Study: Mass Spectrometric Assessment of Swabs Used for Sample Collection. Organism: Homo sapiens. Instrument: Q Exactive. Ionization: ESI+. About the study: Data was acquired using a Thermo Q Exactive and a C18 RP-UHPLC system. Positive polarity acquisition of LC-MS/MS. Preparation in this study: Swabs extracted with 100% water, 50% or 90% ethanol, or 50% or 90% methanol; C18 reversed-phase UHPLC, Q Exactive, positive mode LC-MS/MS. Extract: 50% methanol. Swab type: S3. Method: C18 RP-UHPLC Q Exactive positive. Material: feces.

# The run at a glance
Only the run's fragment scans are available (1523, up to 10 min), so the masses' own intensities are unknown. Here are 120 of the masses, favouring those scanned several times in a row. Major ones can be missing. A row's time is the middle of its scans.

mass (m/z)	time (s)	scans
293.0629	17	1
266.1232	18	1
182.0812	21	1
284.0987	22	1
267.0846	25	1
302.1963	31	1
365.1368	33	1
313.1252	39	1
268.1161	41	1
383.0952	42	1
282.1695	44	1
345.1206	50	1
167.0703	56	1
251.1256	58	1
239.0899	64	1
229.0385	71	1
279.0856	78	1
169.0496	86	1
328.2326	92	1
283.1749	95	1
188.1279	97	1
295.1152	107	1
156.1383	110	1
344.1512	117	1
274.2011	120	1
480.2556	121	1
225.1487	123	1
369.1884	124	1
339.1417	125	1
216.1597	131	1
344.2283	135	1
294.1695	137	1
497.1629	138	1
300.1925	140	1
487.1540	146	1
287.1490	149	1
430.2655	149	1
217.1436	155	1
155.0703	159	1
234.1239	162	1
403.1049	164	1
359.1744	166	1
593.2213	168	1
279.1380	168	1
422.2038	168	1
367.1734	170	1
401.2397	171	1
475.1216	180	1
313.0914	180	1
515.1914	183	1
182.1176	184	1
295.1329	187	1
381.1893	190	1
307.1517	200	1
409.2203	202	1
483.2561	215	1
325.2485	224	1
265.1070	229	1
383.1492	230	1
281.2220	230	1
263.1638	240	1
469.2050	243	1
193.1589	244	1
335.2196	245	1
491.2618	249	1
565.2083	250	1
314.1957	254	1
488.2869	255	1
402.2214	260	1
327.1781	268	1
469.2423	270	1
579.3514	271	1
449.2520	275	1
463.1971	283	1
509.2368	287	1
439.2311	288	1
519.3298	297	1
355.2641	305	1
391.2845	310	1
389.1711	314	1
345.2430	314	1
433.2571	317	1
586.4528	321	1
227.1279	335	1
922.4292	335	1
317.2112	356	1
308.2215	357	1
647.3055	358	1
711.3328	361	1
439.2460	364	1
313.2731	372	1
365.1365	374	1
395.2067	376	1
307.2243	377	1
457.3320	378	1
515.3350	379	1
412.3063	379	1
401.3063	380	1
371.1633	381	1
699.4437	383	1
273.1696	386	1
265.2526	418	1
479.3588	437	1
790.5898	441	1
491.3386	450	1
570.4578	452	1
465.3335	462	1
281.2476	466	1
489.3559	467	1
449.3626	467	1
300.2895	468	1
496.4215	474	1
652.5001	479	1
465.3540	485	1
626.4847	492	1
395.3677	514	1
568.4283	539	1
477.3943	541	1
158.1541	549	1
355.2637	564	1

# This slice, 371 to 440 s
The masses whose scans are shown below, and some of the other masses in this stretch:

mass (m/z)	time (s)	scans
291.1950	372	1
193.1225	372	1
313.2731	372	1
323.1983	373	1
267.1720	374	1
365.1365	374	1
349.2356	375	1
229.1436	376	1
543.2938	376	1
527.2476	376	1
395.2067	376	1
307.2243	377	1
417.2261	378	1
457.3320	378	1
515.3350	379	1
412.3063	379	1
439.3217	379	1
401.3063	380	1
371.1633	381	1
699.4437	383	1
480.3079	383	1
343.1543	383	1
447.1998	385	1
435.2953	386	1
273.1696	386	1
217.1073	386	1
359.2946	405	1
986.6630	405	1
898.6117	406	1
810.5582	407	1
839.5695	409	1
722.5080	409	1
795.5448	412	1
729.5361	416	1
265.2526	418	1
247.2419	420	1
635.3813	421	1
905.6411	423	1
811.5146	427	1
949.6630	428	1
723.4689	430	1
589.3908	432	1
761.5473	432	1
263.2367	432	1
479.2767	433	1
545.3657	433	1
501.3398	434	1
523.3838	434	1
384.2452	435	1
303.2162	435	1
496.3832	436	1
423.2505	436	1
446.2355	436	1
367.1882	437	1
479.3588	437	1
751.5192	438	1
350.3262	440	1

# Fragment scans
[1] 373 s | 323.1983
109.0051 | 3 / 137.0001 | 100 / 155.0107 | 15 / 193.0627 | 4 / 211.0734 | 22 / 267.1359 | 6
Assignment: Likely butyl 3-dibutoxyphosphorylpropanoate, CCCCOC(=O)CCP(=O)(OCCCC)OCCCC (C15H31O5P, [M+H]+). Estimated probability 0.73. Class: Organic phosphonic acids and derivatives.
Fragment ions: 137.0001 = C3H6O4P+; 155.0107 = C3H8O5P+; 211.0734 = C7H16O5P+; 267.1359 = C11H24O5P+ loss of C4H8
Possible structures for C15H31O5P [M+H]+ (probability): 0.73 butyl 3-dibutoxyphosphorylpropanoate, CCCCOC(=O)CCP(=O)(OCCCC)OCCCC; 0.27 none of these

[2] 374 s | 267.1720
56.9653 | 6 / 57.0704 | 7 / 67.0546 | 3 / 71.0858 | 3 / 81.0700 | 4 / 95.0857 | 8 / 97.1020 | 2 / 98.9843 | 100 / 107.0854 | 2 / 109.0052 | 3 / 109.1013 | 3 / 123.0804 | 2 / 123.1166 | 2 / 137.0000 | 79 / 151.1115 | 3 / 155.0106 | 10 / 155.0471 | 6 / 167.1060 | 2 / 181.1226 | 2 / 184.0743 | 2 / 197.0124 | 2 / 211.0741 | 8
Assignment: [M+H]+ of C12H27O4P; best candidate, uncertain: Tributyl phosphate, CCCCOP(=O)(OCCCC)OCCCC. Estimated probability 0.55. Class: Organic phosphoric acids and derivatives.
Fragment ions: 57.0704 = C4H9+; 95.0857 = C7H11+; 98.9843 = H4O4P+; 155.0471 = C4H12O4P+
Possible structures for C12H27O4P [M+H]+ (probability): 0.55 Tributyl phosphate, CCCCOP(=O)(OCCCC)OCCCC; 0.05 Triisobutyl phosphate, CC(C)COP(=O)(OCC(C)C)OCC(C)C; 0.40 none of these

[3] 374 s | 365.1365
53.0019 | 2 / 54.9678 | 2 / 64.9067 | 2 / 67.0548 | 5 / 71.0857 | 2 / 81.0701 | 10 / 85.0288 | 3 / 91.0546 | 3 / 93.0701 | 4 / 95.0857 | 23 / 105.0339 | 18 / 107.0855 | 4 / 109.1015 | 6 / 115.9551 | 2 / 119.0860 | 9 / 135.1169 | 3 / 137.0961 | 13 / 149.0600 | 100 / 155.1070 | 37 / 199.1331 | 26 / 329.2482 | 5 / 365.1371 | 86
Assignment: Ion formula probably C20H22NaO5+. A better scan would help confirm this. Estimated probability 0.68.
Fragment ions: 67.0548 = C5H7+; 81.0701 = C6H9+; 95.0857 = C7H11+; 105.0339 = C7H5O+; 109.1015 = C8H13+; 119.0860 = C9H11+; 137.0961 = C9H13O+; 149.0600 = C9H9O2+; 155.1070 = C9H15O2+; 365.1371 = precursor

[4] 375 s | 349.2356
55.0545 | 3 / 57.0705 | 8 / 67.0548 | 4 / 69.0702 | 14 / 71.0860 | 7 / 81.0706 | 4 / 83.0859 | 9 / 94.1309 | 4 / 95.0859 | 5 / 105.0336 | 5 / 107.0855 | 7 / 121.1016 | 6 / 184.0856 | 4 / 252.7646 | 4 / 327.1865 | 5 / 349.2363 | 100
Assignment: Ion formula probably C19H34NaO4+. Another ion of the same compound would help confirm this. Estimated probability 0.50.
Fragment ions: 55.0545 = C4H7+; 57.0705 = C4H9+; 67.0548 = C5H7+; 69.0702 = C5H9+; 71.0860 = C5H11+; 81.0706 = C6H9+; 83.0859 = C6H11+; 95.0859 = C7H11+; 105.0336 = C7H5O+; 107.0855 = C8H11+; 121.1016 = C9H13+; 349.2363 = precursor

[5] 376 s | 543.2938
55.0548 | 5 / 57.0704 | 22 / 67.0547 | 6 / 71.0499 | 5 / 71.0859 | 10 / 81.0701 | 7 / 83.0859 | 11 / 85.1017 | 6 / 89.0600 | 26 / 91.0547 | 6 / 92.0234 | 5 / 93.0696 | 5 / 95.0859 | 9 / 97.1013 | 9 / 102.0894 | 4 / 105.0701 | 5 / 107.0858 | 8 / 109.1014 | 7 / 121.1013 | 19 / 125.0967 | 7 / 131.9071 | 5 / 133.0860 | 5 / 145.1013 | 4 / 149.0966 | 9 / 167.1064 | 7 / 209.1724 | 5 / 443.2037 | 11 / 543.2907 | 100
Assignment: Fragments with one fitting formula: 149.0966 C10H13O+, 145.1013 C11H13+, 133.0860 C6H13O3+, 125.0967 C8H13O+, 121.1013 C9H13+, 109.1014 C8H13+, 107.0858 C8H11+, 105.0701 C8H9+, 97.1013 C7H13+, 95.0859 C7H11+, 93.0696 C7H9+, 91.0547 C7H7+, 89.0600 C4H9O2+, 85.1017 C6H13+, 83.0859 C6H11+, 81.0701 C6H9+, 71.0859 C5H11+, 67.0547 C5H7+, 57.0704 C4H9+, 55.0548 C4H7+. Commonly read as 133.0860 (polyethylene glycol unit), 91.0547 (benzyl or tropylium), 89.0600 (polyethylene glycol unit), though other structures fit. Formula: undetermined. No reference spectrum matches.

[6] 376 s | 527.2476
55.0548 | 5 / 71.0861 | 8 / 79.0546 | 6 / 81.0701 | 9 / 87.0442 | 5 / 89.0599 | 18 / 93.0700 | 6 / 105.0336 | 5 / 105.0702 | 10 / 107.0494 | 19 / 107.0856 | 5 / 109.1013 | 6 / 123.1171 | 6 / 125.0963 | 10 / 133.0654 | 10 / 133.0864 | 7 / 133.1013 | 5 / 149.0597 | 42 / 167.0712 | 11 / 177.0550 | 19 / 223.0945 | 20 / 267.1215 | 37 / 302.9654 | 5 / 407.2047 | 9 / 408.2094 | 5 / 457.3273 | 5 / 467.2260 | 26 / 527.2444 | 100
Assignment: Mass differences fit C2H4O2 to 467.2260. Fragments with one fitting formula: 167.0712 C9H11O3+, 133.1013 C10H13+, 133.0864 C6H13O3+, 125.0963 C8H13O+, 123.1171 C9H15+, 109.1013 C8H13+, 107.0856 C8H11+, 107.0494 C7H7O+, 105.0702 C8H9+, 93.0700 C7H9+, 89.0599 C4H9O2+, 87.0442 C4H7O2+, 81.0701 C6H9+, 79.0546 C6H7+, 71.0861 C5H11+, 55.0548 C4H7+. Commonly read as 133.0864 (polyethylene glycol unit), 89.0599 (polyethylene glycol unit), though other structures fit. Ranked ion formulas (unconfirmed): C24H40NaO11+, score 0.14. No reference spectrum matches.

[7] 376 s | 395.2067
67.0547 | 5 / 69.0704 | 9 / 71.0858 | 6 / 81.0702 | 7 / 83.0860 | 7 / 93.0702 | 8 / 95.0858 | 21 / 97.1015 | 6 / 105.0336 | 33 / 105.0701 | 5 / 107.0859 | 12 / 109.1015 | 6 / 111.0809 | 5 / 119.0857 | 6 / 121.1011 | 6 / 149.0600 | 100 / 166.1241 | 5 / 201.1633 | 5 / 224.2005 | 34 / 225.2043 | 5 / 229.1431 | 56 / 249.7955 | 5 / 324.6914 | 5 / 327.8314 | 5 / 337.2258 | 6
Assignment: Ion formula probably C21H31O7+. Another ion of the same compound would help confirm this. Estimated probability 0.78.
Fragment ions: 67.0547 = C5H7+; 69.0704 = C5H9+; 71.0858 = C5H11+; 81.0702 = C6H9+; 83.0860 = C6H11+; 93.0702 = C7H9+; 95.0858 = C7H11+; 97.1015 = C7H13+; 105.0336 = C7H5O+; 105.0701 = C8H9+; 107.0859 = C8H11+; 109.1015 = C8H13+; 111.0809 = C7H11O+; 119.0857 = C9H11+; 121.1011 = C9H13+; 149.0600 = C9H9O2+; 201.1633 = C15H21+; 229.1431 = C12H21O4+

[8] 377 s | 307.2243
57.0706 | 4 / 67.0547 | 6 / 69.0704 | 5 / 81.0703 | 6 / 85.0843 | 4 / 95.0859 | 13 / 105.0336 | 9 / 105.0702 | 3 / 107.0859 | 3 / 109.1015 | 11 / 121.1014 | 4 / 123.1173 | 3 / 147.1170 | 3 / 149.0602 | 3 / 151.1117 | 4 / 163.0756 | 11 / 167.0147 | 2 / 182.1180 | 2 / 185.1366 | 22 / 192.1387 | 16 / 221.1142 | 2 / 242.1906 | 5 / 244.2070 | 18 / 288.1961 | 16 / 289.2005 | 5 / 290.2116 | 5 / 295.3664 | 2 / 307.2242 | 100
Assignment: Ion formula probably C17H32NaO3+. Another ion of the same compound would help confirm this.

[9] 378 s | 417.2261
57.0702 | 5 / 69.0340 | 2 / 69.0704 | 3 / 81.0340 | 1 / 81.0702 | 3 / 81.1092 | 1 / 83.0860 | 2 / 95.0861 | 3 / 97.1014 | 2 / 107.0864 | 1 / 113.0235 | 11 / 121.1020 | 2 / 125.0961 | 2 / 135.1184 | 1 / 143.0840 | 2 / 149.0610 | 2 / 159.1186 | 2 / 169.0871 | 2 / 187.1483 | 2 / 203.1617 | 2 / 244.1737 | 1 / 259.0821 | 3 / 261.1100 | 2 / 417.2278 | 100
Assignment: Ion formula probably C22H34NaO6+. A better scan would help confirm this. Estimated probability 0.71.
Fragment ions: 57.0702 = C4H9+; 69.0340 = C4H5O+; 69.0704 = C5H9+; 81.0340 = C5H5O+; 81.0702 = C6H9+; 83.0860 = C6H11+; 95.0861 = C7H11+; 97.1014 = C7H13+; 107.0864 = C8H11+; 113.0235 = C5H5O3+; 121.1020 = C9H13+; 125.0961 = C8H13O+; 169.0871 = C9H13O3+; 187.1483 = C14H19+; 261.1100 = C13H18NaO4+; 417.2278 = precursor

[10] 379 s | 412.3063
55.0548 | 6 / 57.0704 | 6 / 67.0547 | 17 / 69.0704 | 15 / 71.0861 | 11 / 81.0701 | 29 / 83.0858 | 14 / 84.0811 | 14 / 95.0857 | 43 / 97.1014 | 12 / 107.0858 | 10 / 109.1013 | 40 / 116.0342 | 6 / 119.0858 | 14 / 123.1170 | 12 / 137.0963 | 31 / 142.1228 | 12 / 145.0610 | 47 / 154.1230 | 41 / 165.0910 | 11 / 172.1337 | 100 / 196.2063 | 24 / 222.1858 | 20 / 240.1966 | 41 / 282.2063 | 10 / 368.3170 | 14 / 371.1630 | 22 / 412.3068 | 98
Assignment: Mass differences fit CO2 to 368.3170. Fragments with one fitting formula: 172.1337 C9H18NO2+, 154.1230 C9H16NO+, 145.0610 C5H9N2O3+, 142.1228 C8H16NO+, 137.0963 C9H13O+, 123.1170 C9H15+, 119.0858 C9H11+, 116.0342 C4H6NO3+, 109.1013 C8H13+, 107.0858 C8H11+, 97.1014 C7H13+, 95.0857 C7H11+, 84.0811 C5H10N+, 83.0858 C6H11+, 81.0701 C6H9+, 71.0861 C5H11+, 69.0704 C5H9+, 67.0547 C5H7+, 57.0704 C4H9+, 55.0548 C4H7+. Formula: undetermined. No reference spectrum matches.

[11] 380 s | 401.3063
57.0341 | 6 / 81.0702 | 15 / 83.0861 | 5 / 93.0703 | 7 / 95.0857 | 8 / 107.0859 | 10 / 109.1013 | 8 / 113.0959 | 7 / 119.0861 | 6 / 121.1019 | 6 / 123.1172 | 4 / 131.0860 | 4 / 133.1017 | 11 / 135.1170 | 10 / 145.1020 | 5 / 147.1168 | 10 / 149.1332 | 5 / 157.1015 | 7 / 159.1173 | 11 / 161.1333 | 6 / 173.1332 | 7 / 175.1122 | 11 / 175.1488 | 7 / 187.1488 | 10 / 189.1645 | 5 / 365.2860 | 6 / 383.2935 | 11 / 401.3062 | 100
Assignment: Ion formula probably C26H41O3+. Estimated probability 0.90. Class: Steroids and steroid derivatives. A better scan would help confirm this.
Fragment ions: 57.0341 = C3H5O+; 81.0702 = C6H9+; 83.0861 = C6H11+; 93.0703 = C7H9+; 95.0857 = C7H11+; 107.0859 = C8H11+; 109.1013 = C8H13+; 113.0959 = C7H13O+; 119.0861 = C9H11+; 121.1019 = C9H13+; 123.1172 = C9H15+; 131.0860 = C10H11+; 133.1017 = C10H13+; 135.1170 = C10H15+; 145.1020 = C11H13+; 147.1168 = C11H15+; 149.1332 = C11H17+; 157.1015 = C12H13+; 159.1173 = C12H15+; 161.1333 = C12H17+; 173.1332 = C13H17+; 175.1122 = C12H15O+; 175.1488 = C13H19+; 187.1488 = C14H19+; 189.1645 = C14H21+; 383.2935 = C26H39O2+ loss of H2O; 401.3062 = precursor
Possible structures for C26H40O3 [M+H]+ (probability): 0.06 CCC(=O)CCC(C)C1CCC2C3CCC4=CC(=O)CCC4(C)C3(O)CCC12C; 0.05 CCC(=O)CCC(C)C1CCC2C3C(=O)C=C4CC(O)CCC4(C)C3CCC12C (in silico); 0.89 none of these

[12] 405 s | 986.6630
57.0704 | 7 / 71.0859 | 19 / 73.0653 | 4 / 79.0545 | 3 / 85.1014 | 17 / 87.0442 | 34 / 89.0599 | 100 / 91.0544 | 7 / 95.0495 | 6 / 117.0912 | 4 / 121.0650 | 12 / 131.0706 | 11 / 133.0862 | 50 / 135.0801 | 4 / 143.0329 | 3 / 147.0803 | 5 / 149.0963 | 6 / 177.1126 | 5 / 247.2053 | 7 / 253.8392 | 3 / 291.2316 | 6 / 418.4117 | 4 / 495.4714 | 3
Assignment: [M+NH4]+ of C49H92O18; a weak lead is CCCCCCCCCc1ccc(OCCOCCOCCOCCOCCOCCOCCOCCOCCOCCOCCOCCOCCOCCOCCOCCOCCO)cc1 or something close to it. Estimated probability 0.52. Class: Phenol ethers.
Fragment ions: 57.0704 = C4H9+; 71.0859 = C5H11+; 85.1014 = C6H13+; 87.0442 = C4H7O2+; 89.0599 = C4H9O2+; 91.0544 = C7H7+; 95.0495 = C6H7O+; 117.0912 = C6H13O2+; 121.0650 = C8H9O+; 131.0706 = C6H11O3+; 133.0862 = C6H13O3+; 135.0801 = C9H11O+; 147.0803 = C10H11O+; 149.0963 = C10H13O+; 177.1126 = C8H17O4+; 247.2053 = C17H27O+; 291.2316 = C19H31O2+
Possible structures for C49H92O18 [M+NH4]+ (probability): 0.37 CCCCCCCCCc1ccc(OCCOCCOCCOCCOCCOCCOCCOCCOCCOCCOCCOCCOCCOCCOCCOCCOCCO)cc1; 0.08 CCCCCCC(C)(C)c1ccc(OCCOCCOCCOCCOCCOCCOCCOCCOCCOCCOCCOCCOCCOCCOCCOCCOCCO)cc1; 0.07 CCCCCC(C)(CC)c1ccc(OCCOCCOCCOCCOCCOCCOCCOCCOCCOCCOCCOCCOCCOCCOCCOCCOCCO)cc1; 0.48 none of these

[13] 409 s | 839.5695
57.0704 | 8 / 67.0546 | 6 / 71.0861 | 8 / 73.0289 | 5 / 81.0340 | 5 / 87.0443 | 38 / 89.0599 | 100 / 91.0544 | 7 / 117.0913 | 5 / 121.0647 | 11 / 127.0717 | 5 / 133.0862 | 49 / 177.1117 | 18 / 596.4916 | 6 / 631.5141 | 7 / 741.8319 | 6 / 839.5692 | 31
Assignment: Ion formula probably C41H84NaO15+. Another ion of the same compound would help confirm this. Estimated probability 0.55.
Fragment ions: 57.0704 = C4H9+; 67.0546 = C5H7+; 71.0861 = C5H11+; 73.0289 = C3H5O2+; 81.0340 = C5H5O+; 87.0443 = C4H7O2+; 89.0599 = C4H9O2+; 91.0544 = C7H7+; 117.0913 = C6H13O2+; 121.0647 = C8H9O+; 133.0862 = C6H13O3+; 177.1117 = C8H17O4+; 631.5141 = C36H71O8+; 839.5692 = precursor

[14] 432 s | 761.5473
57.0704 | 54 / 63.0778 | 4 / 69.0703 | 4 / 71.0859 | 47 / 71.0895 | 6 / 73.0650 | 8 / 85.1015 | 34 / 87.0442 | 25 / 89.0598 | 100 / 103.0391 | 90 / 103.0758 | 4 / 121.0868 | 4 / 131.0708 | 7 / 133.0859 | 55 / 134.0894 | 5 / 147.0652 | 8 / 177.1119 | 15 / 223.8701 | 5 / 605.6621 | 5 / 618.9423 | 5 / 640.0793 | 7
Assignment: Fragments with one fitting formula: 133.0859 C6H13O3+, 131.0708 C6H11O3+, 103.0391 C4H7O3+, 89.0598 C4H9O2+, 87.0442 C4H7O2+, 85.1015 C6H13+, 73.0650 C4H9O+, 71.0859 C5H11+, 57.0704 C4H9+. Commonly read as 133.0859 (polyethylene glycol unit), 89.0598 (polyethylene glycol unit), though other structures fit. Formula: undetermined. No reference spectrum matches.

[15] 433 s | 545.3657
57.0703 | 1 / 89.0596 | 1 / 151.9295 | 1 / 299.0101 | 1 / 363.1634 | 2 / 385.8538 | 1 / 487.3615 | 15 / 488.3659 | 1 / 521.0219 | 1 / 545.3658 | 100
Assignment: Likely CCCCCCCCCCCCCOCCOCCOCCOCCOCCOCCOCC(=O)O or a close isomer (C27H54O9, [M+Na]+). Estimated probability 0.71. Class: Carboxylic acids and derivatives.
Fragment ions: 57.0703 = C4H9+; 89.0596 = C4H9O2+; 363.1634 = C14H28NaO9+; 487.3615 = C25H52NaO7+ loss of C2H2O2; 545.3658 = precursor

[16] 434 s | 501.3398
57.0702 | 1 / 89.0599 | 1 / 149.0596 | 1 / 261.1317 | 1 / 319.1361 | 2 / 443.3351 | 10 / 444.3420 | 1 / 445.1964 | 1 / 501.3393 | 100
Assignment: Likely CCCCCCCCCCCCCOCCOCCOCCOCCOCCOCC(=O)O or a close isomer (C25H50O8, [M+Na]+). Estimated probability 0.70. Class: Carboxylic acids and derivatives.
Fragment ions: 57.0702 = C4H9+; 89.0599 = C4H9O2+; 149.0596 = C9H9O2+; 261.1317 = C10H22NaO6+; 319.1361 = C12H24NaO8+; 443.3351 = C23H48NaO6+ loss of C2H2O2; 501.3393 = precursor

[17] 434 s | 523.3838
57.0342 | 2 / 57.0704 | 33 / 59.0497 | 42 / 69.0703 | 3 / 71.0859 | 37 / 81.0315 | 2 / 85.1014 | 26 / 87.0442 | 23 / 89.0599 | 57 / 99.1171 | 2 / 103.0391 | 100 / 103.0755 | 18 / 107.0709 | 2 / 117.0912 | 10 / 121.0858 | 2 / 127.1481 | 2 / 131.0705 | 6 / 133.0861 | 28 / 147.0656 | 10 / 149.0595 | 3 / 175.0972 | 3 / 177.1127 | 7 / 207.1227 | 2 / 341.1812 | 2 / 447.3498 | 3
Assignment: Elutes with scan 15, and the two masses fit one molecule, C27H54O9, as [M+Na]+ there and [M+H]+ here. That would make the ion C27H55O9+.
Fragment ions: 57.0704 = C4H9+; 59.0497 = C3H7O+; 71.0859 = C5H11+; 85.1014 = C6H13+; 87.0442 = C4H7O2+; 89.0599 = C4H9O2+; 103.0391 = C4H7O3+; 103.0755 = C5H11O2+; 117.0912 = C6H13O2+; 131.0705 = C6H11O3+; 133.0861 = C6H13O3+; 147.0656 = C6H11O4+; 177.1127 = C8H17O4+

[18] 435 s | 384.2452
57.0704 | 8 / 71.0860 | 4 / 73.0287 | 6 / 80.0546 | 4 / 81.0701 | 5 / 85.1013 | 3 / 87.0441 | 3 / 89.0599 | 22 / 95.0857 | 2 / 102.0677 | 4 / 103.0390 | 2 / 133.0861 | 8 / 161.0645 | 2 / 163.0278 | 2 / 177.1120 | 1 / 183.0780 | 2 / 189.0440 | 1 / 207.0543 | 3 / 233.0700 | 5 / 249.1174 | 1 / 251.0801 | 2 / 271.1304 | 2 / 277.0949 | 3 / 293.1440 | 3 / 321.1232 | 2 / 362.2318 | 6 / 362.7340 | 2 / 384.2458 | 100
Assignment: Fragments with one fitting formula: 133.0861 C6H13O3+, 103.0390 C4H7O3+, 95.0857 C7H11+, 89.0599 C4H9O2+, 87.0441 C4H7O2+, 85.1013 C6H13+, 81.0701 C6H9+, 73.0287 C3H5O2+, 71.0860 C5H11+, 57.0704 C4H9+. Commonly read as 133.0861 (polyethylene glycol unit), 89.0599 (polyethylene glycol unit), though other structures fit. Formula: undetermined. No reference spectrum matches.

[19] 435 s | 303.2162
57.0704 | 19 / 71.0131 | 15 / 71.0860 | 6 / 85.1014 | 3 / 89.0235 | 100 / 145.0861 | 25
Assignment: [M+H]+ of C16H30O5; best candidate, uncertain: dibutyl 2-butoxybutanedioate, CCCCOC(=O)CC(OCCCC)C(=O)OCCCC. Estimated probability 0.60.
Fragment ions: 57.0704 = C4H9+; 71.0131 = C3H3O2+; 71.0860 = C5H11+; 89.0235 = C3H5O3+; 145.0861 = C7H13O3+
Possible structures for C16H30O5 [M+H]+ (probability): 0.60 dibutyl 2-butoxybutanedioate, CCCCOC(=O)CC(OCCCC)C(=O)OCCCC; 0.09 bis(2-methylpropyl) 2-(2-methylpropoxy)butanedioate, CC(C)COC(=O)CC(OCC(C)C)C(=O)OCC(C)C; 0.31 none of these

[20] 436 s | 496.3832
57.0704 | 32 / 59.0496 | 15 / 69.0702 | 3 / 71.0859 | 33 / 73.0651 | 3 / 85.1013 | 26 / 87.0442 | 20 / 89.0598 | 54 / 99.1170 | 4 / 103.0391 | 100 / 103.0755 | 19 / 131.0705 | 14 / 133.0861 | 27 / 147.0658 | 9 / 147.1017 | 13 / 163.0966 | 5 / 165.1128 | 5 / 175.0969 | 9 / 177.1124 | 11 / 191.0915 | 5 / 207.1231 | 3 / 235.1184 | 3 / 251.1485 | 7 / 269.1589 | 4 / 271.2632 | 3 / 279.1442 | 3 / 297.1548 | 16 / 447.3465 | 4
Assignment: Comes out with scan 16, and the two masses fit one molecule, C25H50O8, as [M+Na]+ there and [M+NH4]+ here. [M+NH4]+ of C25H50O8; a weak lead is CCCCCCCCCCCCCOCCOCCOCCOCCOCCOCC(=O)O or something close to it. Estimated probability 0.60. Class: Carboxylic acids and derivatives.
Fragment ions: 57.0704 = C4H9+; 59.0496 = C3H7O+; 71.0859 = C5H11+; 85.1013 = C6H13+; 87.0442 = C4H7O2+; 89.0598 = C4H9O2+; 103.0391 = C4H7O3+; 103.0755 = C5H11O2+; 131.0705 = C6H11O3+; 133.0861 = C6H13O3+; 147.0658 = C6H11O4+; 147.1017 = C7H15O3+; 163.0966 = C7H15O4+; 165.1128 = C7H17O4+; 175.0969 = C8H15O4+; 177.1124 = C8H17O4+; 191.0915 = C8H15O5+; 251.1485 = C11H23O6+; 269.1589 = C11H25O7+; 297.1548 = C12H25O8+

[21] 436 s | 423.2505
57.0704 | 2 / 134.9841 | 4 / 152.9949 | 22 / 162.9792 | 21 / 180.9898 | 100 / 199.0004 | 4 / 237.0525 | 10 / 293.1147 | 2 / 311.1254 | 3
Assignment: [M+H]+ of C20H39O7P; best candidate, uncertain: dibutyl 2-dibutoxyphosphorylbutanedioate, CCCCOC(=O)CC(C(=O)OCCCC)P(=O)(OCCCC)OCCCC. Estimated probability 0.63. Class: Organic phosphonic acids and derivatives.
Fragment ions: 152.9949 = C3H6O5P+; 162.9792 = C4H4O5P+; 180.9898 = C4H6O6P+; 237.0525 = C8H14O6P+
Possible structures for C20H39O7P [M+H]+ (probability): 0.63 dibutyl 2-dibutoxyphosphorylbutanedioate, CCCCOC(=O)CC(C(=O)OCCCC)P(=O)(OCCCC)OCCCC; 0.37 none of these

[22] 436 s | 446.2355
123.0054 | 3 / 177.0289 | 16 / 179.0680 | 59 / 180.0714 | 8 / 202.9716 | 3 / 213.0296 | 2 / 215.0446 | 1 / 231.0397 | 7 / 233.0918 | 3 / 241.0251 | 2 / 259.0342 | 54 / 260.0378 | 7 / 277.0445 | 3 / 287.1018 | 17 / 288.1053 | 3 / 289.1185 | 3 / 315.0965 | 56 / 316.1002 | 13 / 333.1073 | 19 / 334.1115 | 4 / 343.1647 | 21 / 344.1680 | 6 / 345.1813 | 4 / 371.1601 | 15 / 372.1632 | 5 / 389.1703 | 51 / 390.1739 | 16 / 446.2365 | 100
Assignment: Ion formula probably C20H39NaO7P+. What was isolated is the M+1 isotope of that ion. Estimated probability 0.66.

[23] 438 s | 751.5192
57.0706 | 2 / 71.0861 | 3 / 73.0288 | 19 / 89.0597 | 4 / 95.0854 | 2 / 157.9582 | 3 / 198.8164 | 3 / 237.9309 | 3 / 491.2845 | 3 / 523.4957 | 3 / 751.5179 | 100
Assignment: Likely formula C37H76O13 ([M+Na]+, ion C37H76NaO13+). Estimated probability 0.83. Class: Organooxygen compounds. Another ion of the same compound would help confirm this.
Fragment ions: 57.0706 = C4H9+; 71.0861 = C5H11+; 73.0288 = C3H5O2+; 89.0597 = C4H9O2+; 95.0854 = C7H11+; 491.2845 = C22H44NaO10+; 751.5179 = precursor

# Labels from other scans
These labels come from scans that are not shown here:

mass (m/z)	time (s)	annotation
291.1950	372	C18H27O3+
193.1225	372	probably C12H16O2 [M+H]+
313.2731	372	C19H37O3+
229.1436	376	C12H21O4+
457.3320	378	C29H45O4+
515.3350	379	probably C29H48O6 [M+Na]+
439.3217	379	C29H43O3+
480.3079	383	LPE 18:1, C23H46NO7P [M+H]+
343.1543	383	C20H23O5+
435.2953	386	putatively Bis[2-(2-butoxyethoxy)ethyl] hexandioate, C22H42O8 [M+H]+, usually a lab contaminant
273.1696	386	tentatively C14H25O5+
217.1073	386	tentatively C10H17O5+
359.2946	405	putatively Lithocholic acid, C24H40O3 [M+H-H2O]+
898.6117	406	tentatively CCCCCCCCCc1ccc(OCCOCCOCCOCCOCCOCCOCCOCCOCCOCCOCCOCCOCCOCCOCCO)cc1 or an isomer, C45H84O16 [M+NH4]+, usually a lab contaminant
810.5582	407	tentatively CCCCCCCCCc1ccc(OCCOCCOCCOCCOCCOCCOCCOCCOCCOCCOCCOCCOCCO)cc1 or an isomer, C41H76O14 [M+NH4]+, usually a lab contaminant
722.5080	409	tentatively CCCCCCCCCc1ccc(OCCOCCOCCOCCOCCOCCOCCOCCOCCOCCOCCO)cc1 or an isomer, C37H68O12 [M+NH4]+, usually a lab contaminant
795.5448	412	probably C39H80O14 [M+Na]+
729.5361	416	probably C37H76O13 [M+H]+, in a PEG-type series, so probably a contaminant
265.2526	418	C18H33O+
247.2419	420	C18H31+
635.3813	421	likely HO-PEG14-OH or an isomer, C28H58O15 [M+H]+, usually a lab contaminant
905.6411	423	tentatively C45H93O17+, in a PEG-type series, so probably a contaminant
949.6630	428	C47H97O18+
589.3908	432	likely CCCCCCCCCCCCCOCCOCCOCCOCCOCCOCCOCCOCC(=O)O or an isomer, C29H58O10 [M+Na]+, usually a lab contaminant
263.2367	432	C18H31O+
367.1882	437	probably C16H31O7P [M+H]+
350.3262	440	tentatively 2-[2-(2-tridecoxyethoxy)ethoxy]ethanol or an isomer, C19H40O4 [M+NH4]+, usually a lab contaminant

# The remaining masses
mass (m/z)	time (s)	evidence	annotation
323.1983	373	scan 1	likely butyl 3-dibutoxyphosphorylpropanoate, C15H31O5P [M+H]+, usually a lab contaminant
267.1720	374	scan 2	tentatively Tributyl phosphate, C12H27O4P [M+H]+, usually a lab contaminant
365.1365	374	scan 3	tentatively C20H22NaO5+
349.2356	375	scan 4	tentatively C19H34NaO4+
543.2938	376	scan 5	unassigned
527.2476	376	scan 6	unassigned
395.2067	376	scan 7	tentatively C21H31O7+
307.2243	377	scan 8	tentatively C17H32NaO3+
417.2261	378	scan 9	tentatively C22H34NaO6+
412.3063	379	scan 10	unassigned
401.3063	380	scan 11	tentatively C26H41O3+
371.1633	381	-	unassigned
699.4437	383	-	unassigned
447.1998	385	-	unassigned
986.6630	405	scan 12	tentatively CCCCCCCCCc1ccc(OCCOCCOCCOCCOCCOCCOCCOCCOCCOCCOCCOCCOCCOCCOCCOCCOCCO)cc1 or an isomer, C49H92O18 [M+NH4]+, usually a lab contaminant
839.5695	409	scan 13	tentatively C41H84NaO15+
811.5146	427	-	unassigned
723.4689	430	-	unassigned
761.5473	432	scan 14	unassigned
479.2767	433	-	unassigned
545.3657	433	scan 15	likely CCCCCCCCCCCCCOCCOCCOCCOCCOCCOCCOCC(=O)O or an isomer, C27H54O9 [M+Na]+, usually a lab contaminant
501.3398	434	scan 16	likely CCCCCCCCCCCCCOCCOCCOCCOCCOCCOCC(=O)O or an isomer, C25H50O8 [M+Na]+, usually a lab contaminant
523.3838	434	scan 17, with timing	probably [M+H]+ of the molecule that gives 545.3657 (likely CCCCCCCCCCCCCOCCOCCOCCOCCOCCOCCOCC(=O)O or an isomer), usually a lab contaminant
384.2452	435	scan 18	unassigned
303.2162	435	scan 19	tentatively dibutyl 2-butoxybutanedioate, C16H30O5 [M+H]+, usually a lab contaminant
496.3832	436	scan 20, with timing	probably [M+NH4]+ of the molecule that gives 501.3398 (likely CCCCCCCCCCCCCOCCOCCOCCOCCOCCOCC(=O)O or an isomer), usually a lab contaminant
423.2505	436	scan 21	tentatively dibutyl 2-dibutoxyphosphorylbutanedioate, C20H39O7P [M+H]+, usually a lab contaminant
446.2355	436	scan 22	perhaps an isotope peak of C20H39NaO7P+
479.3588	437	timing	probably [M+H]+ of the molecule that gives 501.3398 (likely CCCCCCCCCCCCCOCCOCCOCCOCCOCCOCC(=O)O or an isomer), usually a lab contaminant
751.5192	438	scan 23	probably C37H76O13 [M+Na]+

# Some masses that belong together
- At 433 s, 2 masses probably come from one molecule, likely CCCCCCCCCCCCCOCCOCCOCCOCCOCCOCCOCC(=O)O or an isomer (C27H54O9), usually a lab contaminant: 545.3657 [M+Na]+ and 523.3838 [M+H]+.
- At 434 s, 3 masses probably come from one molecule, likely CCCCCCCCCCCCCOCCOCCOCCOCCOCCOCC(=O)O or an isomer (C25H50O8), usually a lab contaminant: 501.3398 [M+Na]+, 479.3588 [M+H]+ and 496.3832 [M+NH4]+.